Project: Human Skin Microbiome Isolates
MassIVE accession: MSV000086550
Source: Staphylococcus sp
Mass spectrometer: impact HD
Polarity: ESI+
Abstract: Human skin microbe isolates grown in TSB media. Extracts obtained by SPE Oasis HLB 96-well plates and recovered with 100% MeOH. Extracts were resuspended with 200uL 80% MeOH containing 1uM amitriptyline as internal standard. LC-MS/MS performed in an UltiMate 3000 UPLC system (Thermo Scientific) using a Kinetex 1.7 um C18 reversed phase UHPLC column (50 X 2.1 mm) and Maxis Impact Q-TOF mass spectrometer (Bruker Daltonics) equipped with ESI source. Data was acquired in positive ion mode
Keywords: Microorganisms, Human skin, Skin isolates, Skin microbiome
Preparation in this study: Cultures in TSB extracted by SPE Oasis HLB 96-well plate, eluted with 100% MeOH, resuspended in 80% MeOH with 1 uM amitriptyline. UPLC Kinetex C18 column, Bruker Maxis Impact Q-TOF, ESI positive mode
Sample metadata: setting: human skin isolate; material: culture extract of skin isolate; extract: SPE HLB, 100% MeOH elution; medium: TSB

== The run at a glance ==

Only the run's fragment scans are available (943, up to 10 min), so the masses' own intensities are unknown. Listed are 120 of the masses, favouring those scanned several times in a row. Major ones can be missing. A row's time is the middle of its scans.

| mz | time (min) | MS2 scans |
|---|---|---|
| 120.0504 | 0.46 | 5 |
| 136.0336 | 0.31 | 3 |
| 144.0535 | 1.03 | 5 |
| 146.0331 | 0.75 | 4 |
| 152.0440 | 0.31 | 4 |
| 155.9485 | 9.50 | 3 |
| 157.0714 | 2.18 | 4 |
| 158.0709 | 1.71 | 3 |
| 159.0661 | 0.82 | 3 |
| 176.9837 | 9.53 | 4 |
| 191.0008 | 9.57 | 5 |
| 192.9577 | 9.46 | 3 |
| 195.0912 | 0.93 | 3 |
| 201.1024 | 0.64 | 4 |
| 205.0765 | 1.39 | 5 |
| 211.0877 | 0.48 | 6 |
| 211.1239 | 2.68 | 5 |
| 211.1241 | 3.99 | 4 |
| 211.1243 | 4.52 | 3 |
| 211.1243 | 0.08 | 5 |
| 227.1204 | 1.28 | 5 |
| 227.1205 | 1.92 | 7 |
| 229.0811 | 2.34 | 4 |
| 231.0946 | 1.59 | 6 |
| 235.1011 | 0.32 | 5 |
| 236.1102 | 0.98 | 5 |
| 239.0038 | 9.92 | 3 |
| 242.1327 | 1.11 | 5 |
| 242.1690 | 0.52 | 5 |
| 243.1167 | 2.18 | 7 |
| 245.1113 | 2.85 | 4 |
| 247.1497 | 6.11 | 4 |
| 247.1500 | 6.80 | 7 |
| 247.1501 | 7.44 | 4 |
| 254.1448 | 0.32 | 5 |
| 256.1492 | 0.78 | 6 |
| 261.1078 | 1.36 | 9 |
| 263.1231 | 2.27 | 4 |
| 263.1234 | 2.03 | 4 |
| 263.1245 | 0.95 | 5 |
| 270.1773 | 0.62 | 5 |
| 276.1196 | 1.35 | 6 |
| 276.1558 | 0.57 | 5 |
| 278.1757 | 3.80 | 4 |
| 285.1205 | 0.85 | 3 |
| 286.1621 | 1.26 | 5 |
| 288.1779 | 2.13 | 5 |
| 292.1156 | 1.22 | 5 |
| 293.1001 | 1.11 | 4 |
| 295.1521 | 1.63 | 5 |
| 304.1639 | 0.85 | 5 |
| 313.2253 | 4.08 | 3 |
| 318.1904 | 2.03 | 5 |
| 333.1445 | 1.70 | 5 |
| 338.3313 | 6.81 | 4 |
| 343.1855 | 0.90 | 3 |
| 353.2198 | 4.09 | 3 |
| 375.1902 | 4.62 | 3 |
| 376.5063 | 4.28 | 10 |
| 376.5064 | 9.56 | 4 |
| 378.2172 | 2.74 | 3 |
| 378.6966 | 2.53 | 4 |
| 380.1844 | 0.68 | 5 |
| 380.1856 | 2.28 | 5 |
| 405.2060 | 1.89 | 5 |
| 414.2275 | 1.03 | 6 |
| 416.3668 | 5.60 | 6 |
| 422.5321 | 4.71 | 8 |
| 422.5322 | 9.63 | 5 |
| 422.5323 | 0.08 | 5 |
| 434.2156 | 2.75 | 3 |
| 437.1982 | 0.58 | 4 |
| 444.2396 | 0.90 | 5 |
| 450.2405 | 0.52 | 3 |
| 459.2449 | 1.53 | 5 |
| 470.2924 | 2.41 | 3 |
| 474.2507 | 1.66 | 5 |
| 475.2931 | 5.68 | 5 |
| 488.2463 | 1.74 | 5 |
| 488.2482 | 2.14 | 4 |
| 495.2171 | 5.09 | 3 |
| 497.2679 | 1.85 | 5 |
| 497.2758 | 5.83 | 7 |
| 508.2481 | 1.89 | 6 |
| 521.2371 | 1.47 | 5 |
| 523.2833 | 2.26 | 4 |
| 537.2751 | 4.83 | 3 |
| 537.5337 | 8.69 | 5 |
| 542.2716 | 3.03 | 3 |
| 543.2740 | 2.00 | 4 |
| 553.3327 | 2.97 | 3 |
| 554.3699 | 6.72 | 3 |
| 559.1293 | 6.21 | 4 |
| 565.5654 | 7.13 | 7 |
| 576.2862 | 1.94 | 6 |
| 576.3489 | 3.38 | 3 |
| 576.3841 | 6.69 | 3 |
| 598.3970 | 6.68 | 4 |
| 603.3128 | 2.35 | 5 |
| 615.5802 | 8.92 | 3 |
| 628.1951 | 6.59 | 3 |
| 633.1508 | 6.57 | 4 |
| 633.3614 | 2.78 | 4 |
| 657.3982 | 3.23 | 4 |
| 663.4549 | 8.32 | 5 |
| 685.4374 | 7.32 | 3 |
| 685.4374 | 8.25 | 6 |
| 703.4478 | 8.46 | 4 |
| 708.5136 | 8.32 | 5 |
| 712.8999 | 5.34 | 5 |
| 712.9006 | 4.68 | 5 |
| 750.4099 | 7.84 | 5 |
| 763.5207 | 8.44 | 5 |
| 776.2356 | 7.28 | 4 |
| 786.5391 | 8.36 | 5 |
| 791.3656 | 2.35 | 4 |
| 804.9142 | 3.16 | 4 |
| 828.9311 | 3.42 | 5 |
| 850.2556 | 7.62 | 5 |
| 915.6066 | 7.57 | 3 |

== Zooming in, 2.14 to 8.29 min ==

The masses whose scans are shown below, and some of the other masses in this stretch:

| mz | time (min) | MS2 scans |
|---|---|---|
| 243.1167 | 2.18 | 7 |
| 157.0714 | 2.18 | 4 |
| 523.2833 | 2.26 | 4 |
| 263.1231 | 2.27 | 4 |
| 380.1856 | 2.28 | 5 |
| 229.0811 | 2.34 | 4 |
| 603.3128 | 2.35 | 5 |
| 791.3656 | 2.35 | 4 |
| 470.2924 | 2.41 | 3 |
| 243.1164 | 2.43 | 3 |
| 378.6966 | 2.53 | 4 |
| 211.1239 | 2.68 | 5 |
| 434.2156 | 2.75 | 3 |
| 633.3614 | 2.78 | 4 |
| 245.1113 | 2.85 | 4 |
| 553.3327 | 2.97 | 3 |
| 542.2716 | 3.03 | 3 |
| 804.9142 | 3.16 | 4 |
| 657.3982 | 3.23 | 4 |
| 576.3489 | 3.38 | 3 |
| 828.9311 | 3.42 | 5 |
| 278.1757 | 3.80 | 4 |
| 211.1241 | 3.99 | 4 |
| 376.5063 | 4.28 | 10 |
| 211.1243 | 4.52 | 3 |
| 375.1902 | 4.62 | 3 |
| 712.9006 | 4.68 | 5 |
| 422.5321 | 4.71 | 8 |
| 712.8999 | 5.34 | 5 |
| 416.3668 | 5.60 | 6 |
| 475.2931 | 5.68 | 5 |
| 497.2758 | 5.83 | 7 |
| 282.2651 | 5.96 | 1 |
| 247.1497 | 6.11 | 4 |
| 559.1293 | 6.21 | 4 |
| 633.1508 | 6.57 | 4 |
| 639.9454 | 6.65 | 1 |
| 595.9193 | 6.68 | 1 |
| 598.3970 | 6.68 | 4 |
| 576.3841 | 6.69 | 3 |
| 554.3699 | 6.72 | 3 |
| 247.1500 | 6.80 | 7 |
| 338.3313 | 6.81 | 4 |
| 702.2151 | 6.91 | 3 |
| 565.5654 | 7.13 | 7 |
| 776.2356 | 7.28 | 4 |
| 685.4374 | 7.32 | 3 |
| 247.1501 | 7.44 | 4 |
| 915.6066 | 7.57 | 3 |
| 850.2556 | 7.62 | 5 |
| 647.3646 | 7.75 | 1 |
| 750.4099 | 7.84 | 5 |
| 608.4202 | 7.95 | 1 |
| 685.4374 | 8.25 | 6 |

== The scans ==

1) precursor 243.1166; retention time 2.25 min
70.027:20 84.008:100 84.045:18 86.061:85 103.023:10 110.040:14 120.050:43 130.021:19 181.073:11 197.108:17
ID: By mass alone: 84.045 C4H6NO+, 84.008 C3H2NO2+.

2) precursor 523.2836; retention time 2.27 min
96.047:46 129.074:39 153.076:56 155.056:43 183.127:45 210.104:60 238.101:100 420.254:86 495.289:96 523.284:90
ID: Mass differences fit CO to 495.289. By mass alone: 153.076 C5H13O5+.

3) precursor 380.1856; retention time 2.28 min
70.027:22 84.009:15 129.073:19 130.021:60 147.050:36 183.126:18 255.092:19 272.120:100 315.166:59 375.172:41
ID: By mass alone: 84.009 C3H2NO2+.

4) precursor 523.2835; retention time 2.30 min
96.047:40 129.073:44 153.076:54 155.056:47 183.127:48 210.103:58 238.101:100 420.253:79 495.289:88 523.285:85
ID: Mass differences fit CO to 495.289. By mass alone: 153.076 C5H13O5+.

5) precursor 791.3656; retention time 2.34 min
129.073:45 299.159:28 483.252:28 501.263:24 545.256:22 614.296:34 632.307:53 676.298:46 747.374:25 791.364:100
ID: Mass differences fit CO2 to 747.374.

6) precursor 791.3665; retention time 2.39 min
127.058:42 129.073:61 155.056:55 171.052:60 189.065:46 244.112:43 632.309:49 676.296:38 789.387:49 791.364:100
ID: No confident match or formula.

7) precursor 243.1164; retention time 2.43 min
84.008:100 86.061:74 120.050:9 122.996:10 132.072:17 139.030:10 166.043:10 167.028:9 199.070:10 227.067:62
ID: By mass alone: 84.008 C3H2NO2+.

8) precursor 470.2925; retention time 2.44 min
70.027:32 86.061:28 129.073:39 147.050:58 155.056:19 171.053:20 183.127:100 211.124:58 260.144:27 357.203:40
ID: Unassigned.

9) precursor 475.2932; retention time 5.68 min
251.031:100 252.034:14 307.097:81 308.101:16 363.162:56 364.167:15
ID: Best ion formula, uncertain: C26H35N8O+. Another ion of the same compound would help confirm this. Much of the strong signal is not assigned to this ion.

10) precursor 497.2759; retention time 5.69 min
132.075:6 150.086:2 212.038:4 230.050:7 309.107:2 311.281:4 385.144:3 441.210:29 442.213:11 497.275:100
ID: Best ion formula, uncertain: C26H34N8NaO+. This scan alone may not settle the call.

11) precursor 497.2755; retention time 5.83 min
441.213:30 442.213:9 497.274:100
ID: Best ion formula, uncertain: C27H37N4O5+. This scan alone may not settle the call.
Fragment ions:
- 441.213 C23H29N4O5+ (loss of C4H8)
- 497.274 C27H37N4O5+ precursor

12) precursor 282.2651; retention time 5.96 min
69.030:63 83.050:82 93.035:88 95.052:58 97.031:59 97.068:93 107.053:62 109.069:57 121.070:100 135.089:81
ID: Unknown.

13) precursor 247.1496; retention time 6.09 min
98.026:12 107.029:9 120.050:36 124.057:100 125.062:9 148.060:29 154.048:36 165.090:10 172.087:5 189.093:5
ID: No confident match or formula.

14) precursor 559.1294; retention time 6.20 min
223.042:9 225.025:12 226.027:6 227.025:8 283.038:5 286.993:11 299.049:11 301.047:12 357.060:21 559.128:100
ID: Best ion formula, uncertain: C26H25ClN6NaO3S+. This scan alone may not settle the call.
Fragment ions:
- 225.025 C10H10ClN2S+
- 559.128 C26H25ClN6NaO3S+ precursor
Structure candidates for C26H25ClN6O3S [M+Na]+, most likely first:
- N#CCCN(C1CCCC1)S(=O)(=O)c1ccc(Nc2ncc3c(n2)-c2ccc(Cl)cc2NC(=O)C3)cc1: 0.08
- [C-]#[N+]CCN(C1CCCC1)S(=O)(=O)c1ccc(Nc2ncc3c(n2)-c2ccc(Cl)cc2NC(=O)C3)cc1: 0.03
- something else: 0.89

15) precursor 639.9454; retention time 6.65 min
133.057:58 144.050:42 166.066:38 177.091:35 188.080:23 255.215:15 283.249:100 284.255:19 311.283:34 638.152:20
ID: Unknown.

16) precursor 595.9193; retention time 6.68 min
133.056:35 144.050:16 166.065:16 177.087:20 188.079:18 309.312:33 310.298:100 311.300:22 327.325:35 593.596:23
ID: By mass alone: 166.065 C12H8N+.

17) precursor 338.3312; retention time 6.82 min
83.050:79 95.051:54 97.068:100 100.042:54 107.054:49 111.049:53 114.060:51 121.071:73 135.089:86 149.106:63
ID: By mass alone: 83.050 C5H7O+.

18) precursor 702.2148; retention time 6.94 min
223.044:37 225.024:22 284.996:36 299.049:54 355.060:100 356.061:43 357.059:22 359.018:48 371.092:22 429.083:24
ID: Tentative formulas, best first: C32H36N3O15+ 0.12.

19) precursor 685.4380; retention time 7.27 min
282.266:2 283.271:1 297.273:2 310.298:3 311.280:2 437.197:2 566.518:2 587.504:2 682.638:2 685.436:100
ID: Best ion formula, uncertain: C37H67O7P2+. This scan alone may not settle the call.

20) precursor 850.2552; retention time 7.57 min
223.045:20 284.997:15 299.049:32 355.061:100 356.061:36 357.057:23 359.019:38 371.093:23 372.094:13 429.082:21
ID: Best ion formula, uncertain: C42H44NO18+. Another ion of the same compound would help confirm this.
Fragment ions:
- 223.045 C7H11O8+
- 356.061 C14H14NO10+
- 429.082 C21H17O10+

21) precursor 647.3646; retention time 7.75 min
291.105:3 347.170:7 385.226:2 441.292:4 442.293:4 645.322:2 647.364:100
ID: Tentative formulas, best first: C31H52N4NaO9+ 0.11.

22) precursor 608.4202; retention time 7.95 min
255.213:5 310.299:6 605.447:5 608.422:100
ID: Best ion formula, uncertain: C31H64NO6P2+. This scan alone may not settle the call.

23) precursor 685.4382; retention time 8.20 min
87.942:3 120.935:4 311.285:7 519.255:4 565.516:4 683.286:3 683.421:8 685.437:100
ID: Best ion formula, uncertain: C42H63NaO4P+. Another ion of the same compound would help confirm this.

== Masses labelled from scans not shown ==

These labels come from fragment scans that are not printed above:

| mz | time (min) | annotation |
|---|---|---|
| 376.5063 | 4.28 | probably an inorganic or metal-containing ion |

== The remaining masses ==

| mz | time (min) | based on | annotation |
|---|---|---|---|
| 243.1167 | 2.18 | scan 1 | not assigned |
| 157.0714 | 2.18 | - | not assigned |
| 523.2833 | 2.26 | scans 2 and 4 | not assigned |
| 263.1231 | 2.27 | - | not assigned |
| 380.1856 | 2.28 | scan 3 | not assigned |
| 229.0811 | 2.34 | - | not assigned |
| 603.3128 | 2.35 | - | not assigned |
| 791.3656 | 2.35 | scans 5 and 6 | not assigned |
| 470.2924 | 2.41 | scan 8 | not assigned |
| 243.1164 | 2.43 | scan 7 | not assigned |
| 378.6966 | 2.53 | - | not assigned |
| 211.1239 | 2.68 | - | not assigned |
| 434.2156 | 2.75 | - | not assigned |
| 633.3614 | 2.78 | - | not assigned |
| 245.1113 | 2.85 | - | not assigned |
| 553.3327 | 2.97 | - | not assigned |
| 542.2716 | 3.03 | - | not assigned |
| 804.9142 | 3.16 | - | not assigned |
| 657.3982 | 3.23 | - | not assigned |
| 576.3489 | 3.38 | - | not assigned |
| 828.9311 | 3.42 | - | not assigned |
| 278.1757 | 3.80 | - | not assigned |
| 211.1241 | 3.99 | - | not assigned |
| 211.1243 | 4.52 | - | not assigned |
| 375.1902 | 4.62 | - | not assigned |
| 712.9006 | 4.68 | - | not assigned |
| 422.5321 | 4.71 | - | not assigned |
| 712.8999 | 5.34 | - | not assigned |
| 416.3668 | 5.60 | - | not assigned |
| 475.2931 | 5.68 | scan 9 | tentatively C26H35N8O+ (the spectrum may be mixed) |
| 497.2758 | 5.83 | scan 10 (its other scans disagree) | tentatively C26H34N8NaO+ |
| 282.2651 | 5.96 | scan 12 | not assigned |
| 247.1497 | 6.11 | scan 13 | not assigned |
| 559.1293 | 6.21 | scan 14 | tentatively C26H25ClN6NaO3S+ |
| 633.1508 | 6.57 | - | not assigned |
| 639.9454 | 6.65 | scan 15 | not assigned |
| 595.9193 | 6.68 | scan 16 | not assigned |
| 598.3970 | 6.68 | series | likely a PEG-type polymer or detergent, one of a series with steps of C2H4O |
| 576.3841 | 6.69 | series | likely a PEG-type polymer or detergent, one of a series with steps of C2H4O |
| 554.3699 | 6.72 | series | likely a PEG-type polymer or detergent, one of a series with steps of C2H4O |
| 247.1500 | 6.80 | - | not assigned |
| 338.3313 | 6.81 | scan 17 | not assigned |
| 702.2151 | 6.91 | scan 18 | not assigned |
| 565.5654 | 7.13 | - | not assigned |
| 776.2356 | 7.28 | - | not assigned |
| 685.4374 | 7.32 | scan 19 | tentatively C37H67O7P2+ |
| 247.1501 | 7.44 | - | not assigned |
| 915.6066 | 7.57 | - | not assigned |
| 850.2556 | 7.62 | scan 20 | tentatively C42H44NO18+ |
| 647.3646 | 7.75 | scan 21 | not assigned |
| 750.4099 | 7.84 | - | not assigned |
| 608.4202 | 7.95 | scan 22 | tentatively C31H64NO6P2+ |
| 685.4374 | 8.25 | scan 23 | tentatively C42H63NaO4P+ |